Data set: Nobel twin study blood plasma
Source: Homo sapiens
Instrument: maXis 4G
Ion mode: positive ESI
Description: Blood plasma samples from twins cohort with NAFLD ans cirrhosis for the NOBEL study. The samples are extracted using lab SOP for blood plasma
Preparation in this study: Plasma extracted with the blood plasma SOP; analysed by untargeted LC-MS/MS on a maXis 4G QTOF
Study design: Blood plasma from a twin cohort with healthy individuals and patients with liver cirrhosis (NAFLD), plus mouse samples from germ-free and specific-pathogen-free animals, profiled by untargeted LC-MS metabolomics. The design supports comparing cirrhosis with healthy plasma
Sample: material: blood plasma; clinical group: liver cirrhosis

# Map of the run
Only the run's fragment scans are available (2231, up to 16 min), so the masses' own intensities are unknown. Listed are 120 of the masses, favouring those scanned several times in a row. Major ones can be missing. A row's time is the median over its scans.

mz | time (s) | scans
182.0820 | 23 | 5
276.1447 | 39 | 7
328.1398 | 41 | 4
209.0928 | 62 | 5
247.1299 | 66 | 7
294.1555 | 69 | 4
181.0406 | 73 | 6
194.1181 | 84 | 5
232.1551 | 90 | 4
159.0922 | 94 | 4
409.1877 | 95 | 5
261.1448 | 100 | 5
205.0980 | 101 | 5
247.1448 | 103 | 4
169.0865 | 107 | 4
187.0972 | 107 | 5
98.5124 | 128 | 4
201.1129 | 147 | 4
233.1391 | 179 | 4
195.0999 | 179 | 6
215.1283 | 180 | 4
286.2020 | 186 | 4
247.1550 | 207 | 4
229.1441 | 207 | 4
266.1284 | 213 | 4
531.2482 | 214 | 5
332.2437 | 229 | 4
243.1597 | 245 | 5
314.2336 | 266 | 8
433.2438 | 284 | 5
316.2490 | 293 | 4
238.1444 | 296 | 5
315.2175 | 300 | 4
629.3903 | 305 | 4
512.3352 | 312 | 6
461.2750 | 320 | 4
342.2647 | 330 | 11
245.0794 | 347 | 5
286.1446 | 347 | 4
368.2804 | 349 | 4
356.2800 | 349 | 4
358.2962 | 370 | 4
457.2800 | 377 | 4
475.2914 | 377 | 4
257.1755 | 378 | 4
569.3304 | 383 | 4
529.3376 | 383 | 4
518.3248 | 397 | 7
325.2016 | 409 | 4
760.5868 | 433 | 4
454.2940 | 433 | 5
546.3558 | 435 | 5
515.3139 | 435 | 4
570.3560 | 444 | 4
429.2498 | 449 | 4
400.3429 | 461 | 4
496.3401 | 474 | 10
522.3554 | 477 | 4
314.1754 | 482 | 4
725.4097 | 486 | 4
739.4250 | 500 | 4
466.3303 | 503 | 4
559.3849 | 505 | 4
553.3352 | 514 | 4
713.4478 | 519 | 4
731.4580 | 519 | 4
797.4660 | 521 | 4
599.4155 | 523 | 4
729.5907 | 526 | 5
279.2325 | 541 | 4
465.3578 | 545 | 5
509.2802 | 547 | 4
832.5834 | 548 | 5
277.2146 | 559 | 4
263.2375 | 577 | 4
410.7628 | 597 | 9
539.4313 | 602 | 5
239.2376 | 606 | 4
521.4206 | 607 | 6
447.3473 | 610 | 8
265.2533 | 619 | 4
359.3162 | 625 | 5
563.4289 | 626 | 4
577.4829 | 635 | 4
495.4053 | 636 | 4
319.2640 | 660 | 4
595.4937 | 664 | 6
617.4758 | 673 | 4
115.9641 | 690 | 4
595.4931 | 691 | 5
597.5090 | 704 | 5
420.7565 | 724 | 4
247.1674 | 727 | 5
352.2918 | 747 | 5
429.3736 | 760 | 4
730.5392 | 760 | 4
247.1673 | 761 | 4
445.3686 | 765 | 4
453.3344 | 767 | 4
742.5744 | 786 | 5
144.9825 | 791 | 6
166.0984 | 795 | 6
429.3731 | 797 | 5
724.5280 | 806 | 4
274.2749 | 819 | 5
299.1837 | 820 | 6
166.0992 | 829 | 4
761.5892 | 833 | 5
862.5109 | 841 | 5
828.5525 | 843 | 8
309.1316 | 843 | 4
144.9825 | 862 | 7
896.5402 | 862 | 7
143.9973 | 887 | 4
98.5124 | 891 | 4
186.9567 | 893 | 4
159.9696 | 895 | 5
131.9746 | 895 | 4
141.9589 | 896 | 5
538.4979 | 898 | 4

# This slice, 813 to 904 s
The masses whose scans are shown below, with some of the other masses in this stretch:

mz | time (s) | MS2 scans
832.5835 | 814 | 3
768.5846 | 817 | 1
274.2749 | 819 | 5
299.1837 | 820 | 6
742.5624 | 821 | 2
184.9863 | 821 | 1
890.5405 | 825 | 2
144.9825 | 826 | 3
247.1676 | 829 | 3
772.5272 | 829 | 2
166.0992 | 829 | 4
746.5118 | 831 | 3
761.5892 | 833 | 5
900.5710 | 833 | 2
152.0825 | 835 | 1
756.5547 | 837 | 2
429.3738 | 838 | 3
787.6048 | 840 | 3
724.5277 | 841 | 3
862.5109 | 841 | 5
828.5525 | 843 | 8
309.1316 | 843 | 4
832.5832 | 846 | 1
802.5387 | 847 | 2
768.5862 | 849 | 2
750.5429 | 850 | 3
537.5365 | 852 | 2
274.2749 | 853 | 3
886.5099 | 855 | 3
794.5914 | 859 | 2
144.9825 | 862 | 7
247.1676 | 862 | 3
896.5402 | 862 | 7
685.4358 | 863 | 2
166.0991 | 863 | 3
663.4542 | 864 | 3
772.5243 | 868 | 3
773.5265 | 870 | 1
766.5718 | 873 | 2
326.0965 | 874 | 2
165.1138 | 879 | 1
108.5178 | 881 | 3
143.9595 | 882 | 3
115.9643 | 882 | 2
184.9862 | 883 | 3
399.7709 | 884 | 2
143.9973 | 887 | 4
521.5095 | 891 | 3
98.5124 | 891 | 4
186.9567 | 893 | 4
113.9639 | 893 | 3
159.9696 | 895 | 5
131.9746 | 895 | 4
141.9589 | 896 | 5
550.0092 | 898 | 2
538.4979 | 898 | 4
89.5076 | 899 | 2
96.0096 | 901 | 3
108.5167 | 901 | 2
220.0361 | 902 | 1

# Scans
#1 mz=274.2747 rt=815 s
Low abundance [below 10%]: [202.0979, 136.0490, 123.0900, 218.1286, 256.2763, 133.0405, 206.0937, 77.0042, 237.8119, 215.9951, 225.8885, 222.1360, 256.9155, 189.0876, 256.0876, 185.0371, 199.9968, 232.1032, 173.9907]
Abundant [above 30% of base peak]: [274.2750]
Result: Best ion formula, uncertain: C16H36NO2+.

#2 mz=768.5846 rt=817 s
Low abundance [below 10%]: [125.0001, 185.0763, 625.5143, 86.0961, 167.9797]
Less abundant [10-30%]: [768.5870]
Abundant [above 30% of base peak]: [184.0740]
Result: Best ion formula, uncertain: C44H81NO7P+. What was isolated is the M+2 isotope of that ion.

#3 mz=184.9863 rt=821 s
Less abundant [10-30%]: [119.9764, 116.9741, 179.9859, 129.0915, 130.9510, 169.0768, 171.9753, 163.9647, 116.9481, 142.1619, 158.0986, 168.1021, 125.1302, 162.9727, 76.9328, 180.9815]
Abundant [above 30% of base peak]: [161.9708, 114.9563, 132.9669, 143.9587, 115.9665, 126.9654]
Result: Likely inorganic or metal-containing ion.

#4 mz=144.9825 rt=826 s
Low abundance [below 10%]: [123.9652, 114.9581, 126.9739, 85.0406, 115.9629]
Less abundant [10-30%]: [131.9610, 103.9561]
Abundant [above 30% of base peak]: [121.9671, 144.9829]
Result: Likely inorganic or metal-containing ion.

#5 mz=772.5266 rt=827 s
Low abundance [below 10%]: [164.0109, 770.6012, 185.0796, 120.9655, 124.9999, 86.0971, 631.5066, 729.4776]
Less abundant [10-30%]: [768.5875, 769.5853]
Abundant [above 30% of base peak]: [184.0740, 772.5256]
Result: Best ion formula, uncertain: C43H76NNaO7P+. Likely class: Glycerophospholipids. This scan alone may not settle the call.

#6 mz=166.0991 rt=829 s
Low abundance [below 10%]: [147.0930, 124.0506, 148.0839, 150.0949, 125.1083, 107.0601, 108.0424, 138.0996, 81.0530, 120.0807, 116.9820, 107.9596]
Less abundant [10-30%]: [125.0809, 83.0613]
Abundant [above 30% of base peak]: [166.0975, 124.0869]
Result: Fragments with one fitting formula: 124.0869 C6H10N3+, 124.0506 C5H6N3O+, 120.0807 C8H10N+, 107.0601 C6H7N2+, 83.0613 C4H7N2+.

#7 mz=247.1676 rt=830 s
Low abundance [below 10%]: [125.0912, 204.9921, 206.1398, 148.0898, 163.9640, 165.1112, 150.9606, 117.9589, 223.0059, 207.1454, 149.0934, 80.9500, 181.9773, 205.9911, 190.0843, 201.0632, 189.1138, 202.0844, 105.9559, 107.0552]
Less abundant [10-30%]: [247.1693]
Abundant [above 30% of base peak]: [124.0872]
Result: Composition C12H19N6+; not identified further. This scan alone may not settle the call.
Annotated peaks:
- m/z 247.1693 C12H19N6+ precursor
- m/z 206.1398 C10H16N5+ (loss of C2H3N)
- m/z 124.0872 C6H10N3+ (loss of C6H9N3)

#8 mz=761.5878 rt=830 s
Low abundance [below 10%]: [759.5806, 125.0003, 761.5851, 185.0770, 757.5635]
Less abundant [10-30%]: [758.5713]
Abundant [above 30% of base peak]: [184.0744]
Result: Likely the lipid PC 34:1 (C42H82NO8P, [M+H]+). What was isolated is the M+1 isotope of that ion.

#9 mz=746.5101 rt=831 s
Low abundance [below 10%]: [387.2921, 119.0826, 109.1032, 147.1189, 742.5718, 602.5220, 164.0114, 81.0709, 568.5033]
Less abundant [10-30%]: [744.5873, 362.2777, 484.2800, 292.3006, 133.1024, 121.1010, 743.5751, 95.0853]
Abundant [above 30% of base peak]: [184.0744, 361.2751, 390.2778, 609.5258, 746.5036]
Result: Best ion formula, uncertain: C43H73NO7P+. This scan alone may not settle the call.
Annotated peaks:
- m/z 609.5258 C41H69O3+ (loss of C2H4NO4P)
- m/z 390.2778 C20H41NO4P+
- m/z 387.2921 C25H39O3+
- m/z 361.2751 C23H37O3+
- m/z 292.3006 C20H38N+
- m/z 184.0744 C5H15NO4P+
- m/z 164.0114 C4H7NO4P+
- m/z 133.1024 C10H13+
- m/z 121.1010 C9H13+
- m/z 95.0853 C7H11+
- m/z 81.0709 C6H9+

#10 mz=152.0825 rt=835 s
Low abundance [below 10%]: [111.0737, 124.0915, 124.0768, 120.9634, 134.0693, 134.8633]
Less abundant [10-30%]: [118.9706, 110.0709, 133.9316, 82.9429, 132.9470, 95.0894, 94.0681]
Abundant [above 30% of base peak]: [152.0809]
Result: Best ion formula, uncertain: C7H10N3O+. This scan alone may not settle the call.

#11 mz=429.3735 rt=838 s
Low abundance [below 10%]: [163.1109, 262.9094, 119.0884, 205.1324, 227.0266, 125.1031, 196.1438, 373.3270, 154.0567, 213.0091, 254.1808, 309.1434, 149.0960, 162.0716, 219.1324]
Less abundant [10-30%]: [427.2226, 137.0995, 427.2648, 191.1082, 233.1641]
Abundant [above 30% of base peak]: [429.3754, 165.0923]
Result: Best ion formula, uncertain: C29H49O2+.

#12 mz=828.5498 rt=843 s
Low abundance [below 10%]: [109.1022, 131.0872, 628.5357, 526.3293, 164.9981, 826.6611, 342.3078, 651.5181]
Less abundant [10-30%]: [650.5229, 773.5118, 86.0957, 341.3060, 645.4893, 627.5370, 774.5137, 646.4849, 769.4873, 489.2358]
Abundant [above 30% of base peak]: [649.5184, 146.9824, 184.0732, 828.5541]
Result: Composition C46H80NNaO8P+; not identified further. Likely class: Glycerophospholipids. This scan alone may not settle the call.
Annotated peaks:
- m/z 828.5541 C46H80NNaO8P+ precursor
- m/z 341.3060 C21H41O3+
- m/z 146.9824 C2H5NaO4P+
- m/z 109.1022 C8H13+
- m/z 86.0957 C5H12N+

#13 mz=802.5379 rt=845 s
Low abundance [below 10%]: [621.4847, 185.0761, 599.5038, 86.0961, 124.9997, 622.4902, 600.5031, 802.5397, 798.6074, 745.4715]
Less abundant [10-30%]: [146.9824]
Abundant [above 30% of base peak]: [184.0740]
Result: Likely the lipid PC 38:8 (C46H76NO8P, [M+H]+).
Annotated peaks:
- m/z 802.5397 C46H77NO8P+ precursor
- m/z 599.5038 C39H67O4+
- m/z 184.0740 C5H15NO4P+
- m/z 124.9997 C2H6O4P+
- m/z 86.0961 C5H12N+

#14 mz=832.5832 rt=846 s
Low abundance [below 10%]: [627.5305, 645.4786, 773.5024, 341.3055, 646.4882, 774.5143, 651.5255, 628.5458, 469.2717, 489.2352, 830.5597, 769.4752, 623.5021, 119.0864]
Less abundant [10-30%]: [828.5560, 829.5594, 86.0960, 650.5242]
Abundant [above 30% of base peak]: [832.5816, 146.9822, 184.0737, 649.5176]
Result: Best ion formula, uncertain: C46H84NNaO8P+. Likely class: Glycerophospholipids.
Annotated peaks:
- m/z 832.5816 C46H84NNaO8P+ precursor
- m/z 650.5242 C37H74NNaO4P+ (loss of C9H10O4)
- m/z 341.3055 C21H41O3+
- m/z 146.9822 C2H5NaO4P+
- m/z 119.0864 C9H11+
- m/z 86.0960 C5H12N+

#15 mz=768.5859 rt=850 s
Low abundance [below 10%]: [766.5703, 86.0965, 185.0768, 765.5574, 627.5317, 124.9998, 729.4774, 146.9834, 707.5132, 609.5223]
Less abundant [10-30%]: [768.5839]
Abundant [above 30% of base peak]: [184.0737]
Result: Composition C44H83NO7P+; not identified further. Likely class: Glycerophospholipids.
Annotated peaks:
- m/z 768.5839 C44H83NO7P+ precursor
- m/z 184.0737 C5H15NO4P+
- m/z 86.0965 C5H12N+

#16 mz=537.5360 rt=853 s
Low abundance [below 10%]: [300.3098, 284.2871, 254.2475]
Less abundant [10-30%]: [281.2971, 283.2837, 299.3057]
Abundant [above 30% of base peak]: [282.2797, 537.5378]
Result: Tentatively N-[2-(hexadecanoylamino)ethyl]hexadecanamide, CCCCCCCCCCCCCCCC(=O)NCCNC(=O)CCCCCCCCCCCCCCC or a related isomer (C34H68N2O2, [M+H]+). Likely class: Fatty Acyls.
Annotated peaks:
- m/z 537.5378 C34H69N2O2+ precursor
- m/z 299.3057 C18H39N2O+
- m/z 282.2797 C18H36NO+
- m/z 281.2971 C18H37N2+

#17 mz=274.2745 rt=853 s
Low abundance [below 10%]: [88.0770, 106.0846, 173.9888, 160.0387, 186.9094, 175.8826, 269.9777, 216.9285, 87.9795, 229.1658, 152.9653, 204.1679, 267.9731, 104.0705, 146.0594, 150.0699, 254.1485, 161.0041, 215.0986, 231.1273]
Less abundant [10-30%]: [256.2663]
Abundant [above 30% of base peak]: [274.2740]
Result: Best ion formula, uncertain: C16H36NO2+.

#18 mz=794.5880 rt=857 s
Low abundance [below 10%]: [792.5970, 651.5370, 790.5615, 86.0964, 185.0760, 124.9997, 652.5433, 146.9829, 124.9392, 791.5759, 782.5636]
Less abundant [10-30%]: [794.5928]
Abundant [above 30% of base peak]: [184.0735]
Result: Tentatively the lipid PC 34:0;O2 (C42H84NO10P, [M+H]+).
Annotated peaks:
- m/z 794.5928 C42H85NO10P+ precursor
- m/z 652.5433 C39H75NO4P+
- m/z 184.0735 C5H15NO4P+
- m/z 124.9997 C2H6O4P+
- m/z 86.0964 C5H12N+

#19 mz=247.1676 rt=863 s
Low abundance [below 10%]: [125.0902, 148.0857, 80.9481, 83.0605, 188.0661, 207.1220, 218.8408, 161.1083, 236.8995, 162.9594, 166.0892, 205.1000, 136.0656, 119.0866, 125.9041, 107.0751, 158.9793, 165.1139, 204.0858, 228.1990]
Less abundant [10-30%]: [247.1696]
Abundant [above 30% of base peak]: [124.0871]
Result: Composition C12H19N6+; not identified further. This scan alone may not settle the call.
Annotated peaks:
- m/z 247.1696 C12H19N6+ precursor
- m/z 124.0871 C6H10N3+ (loss of C6H9N3)

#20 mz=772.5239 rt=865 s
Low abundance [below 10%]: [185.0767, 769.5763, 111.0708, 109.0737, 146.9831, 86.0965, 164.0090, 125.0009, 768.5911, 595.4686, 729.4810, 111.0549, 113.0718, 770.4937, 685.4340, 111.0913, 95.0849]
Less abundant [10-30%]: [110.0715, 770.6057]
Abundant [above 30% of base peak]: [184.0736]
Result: Best ion formula, uncertain: C45H75NO7P+.
Annotated peaks:
- m/z 184.0736 C5H15NO4P+
- m/z 125.0009 C2H6O4P+
- m/z 86.0965 C5H12N+

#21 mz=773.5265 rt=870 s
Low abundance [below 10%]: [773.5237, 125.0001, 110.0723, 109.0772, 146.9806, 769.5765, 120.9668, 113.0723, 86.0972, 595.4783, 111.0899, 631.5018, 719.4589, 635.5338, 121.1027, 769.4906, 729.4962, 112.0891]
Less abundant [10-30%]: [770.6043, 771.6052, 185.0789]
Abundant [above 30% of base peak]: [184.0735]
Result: Best ion formula, uncertain: C43H76NNaO7P+. What was isolated is the M+1 isotope of that ion.

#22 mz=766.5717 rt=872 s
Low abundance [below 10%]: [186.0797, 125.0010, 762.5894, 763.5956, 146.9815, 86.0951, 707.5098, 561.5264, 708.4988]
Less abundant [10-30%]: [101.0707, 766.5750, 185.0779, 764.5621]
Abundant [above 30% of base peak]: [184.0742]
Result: Composition C44H81NO7P+; not identified further. Likely class: Glycerophospholipids. This scan alone may not settle the call.
Annotated peaks:
- m/z 766.5750 C44H81NO7P+ precursor
- m/z 184.0742 C5H15NO4P+
- m/z 125.0010 C2H6O4P+

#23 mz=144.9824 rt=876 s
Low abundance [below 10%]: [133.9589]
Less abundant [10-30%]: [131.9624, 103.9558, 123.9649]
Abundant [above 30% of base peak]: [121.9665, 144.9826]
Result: Likely inorganic or metal-containing ion. This scan alone may not settle the call.

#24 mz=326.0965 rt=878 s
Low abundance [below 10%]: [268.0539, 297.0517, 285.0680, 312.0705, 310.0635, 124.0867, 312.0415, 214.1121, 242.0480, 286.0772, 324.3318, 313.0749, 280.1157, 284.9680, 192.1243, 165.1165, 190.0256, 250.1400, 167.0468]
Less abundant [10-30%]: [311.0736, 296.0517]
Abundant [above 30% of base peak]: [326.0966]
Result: Best ion formula, uncertain: C17H16N3O2S+. This scan alone may not settle the call.
Annotated peaks:
- m/z 326.0966 C17H16N3O2S+ precursor
- m/z 311.0736 C16H13N3O2S+•
- m/z 268.0539 C14H10N3OS+ (loss of C3H6O)
- m/z 124.0867 C6H10N3+

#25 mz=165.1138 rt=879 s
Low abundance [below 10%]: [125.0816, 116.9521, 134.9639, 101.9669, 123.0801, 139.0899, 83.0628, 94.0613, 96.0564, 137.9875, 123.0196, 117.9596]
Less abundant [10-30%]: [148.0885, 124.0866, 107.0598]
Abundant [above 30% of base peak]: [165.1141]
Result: Composition C8H13N4+; not identified further. This scan alone may not settle the call.

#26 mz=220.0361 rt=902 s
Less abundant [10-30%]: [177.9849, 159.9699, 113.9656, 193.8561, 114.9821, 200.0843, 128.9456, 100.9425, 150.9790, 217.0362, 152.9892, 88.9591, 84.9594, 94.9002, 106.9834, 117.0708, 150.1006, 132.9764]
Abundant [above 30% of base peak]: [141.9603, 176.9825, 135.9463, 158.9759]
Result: Likely inorganic or metal-containing ion.

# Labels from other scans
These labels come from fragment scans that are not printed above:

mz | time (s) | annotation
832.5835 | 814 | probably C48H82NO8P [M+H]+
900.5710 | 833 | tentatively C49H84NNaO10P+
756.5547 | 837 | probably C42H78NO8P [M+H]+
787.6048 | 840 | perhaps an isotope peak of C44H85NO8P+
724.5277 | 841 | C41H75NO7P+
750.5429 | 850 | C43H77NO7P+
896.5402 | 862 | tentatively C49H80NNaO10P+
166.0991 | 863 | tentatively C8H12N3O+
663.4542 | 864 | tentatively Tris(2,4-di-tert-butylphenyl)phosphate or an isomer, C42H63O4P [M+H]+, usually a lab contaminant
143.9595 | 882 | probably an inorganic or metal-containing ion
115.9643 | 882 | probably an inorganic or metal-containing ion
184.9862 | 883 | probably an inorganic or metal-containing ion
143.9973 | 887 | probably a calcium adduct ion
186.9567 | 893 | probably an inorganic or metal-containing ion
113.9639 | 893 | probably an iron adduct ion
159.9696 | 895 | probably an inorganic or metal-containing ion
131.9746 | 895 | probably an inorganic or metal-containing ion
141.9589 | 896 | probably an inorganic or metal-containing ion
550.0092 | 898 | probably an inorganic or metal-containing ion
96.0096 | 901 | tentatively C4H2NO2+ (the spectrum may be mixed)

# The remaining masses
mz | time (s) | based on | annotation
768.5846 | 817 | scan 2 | perhaps an isotope peak of C44H81NO7P+
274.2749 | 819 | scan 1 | tentatively C16H36NO2+
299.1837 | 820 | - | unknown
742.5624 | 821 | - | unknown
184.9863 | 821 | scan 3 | probably an inorganic or metal-containing ion
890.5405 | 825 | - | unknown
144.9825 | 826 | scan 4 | probably an inorganic or metal-containing ion
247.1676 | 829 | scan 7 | probably C12H19N6+
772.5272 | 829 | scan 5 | tentatively C43H76NNaO7P+
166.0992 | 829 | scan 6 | unknown
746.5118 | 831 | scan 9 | tentatively C43H73NO7P+
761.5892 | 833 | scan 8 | perhaps an isotope peak of C42H83NO8P+
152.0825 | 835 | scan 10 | tentatively C7H10N3O+
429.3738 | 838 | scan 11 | tentatively C29H49O2+
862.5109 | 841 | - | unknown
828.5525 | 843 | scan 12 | probably C46H80NNaO8P+
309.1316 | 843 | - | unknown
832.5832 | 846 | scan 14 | tentatively C46H84NNaO8P+
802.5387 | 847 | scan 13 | likely PC 38:8, C46H76NO8P [M+H]+
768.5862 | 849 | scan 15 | C44H83NO7P+
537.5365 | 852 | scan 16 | tentatively N-[2-(hexadecanoylamino)ethyl]hexadecanamide or an isomer, C34H68N2O2 [M+H]+, usually a lab contaminant
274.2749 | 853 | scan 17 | tentatively C16H36NO2+
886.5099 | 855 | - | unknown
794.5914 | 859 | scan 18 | tentatively PC 34:0;O2, C42H84NO10P [M+H]+
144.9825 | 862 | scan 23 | probably an inorganic or metal-containing ion
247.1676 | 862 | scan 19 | probably C12H19N6+
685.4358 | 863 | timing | probably [M+Na]+ of the molecule that gives 663.4542 (tentatively Tris(2,4-di-tert-butylphenyl)phosphate or an isomer), usually a lab contaminant
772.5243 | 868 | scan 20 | tentatively C45H75NO7P+
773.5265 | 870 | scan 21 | perhaps an isotope peak of C43H76NNaO7P+
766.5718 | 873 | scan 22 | probably C44H81NO7P+
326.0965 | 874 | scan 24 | tentatively C17H16N3O2S+
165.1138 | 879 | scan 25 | probably C8H13N4+
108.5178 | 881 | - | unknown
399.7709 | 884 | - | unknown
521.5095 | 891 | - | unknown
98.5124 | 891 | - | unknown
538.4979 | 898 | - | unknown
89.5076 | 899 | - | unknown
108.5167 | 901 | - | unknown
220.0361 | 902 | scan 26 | probably an inorganic or metal-containing ion

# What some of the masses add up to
- At 864 s, 2 masses probably come from one molecule, tentatively Tris(2,4-di-tert-butylphenyl)phosphate or an isomer (C42H63O4P), usually a lab contaminant: 663.4542 [M+H]+ and 685.4358 [M+Na]+.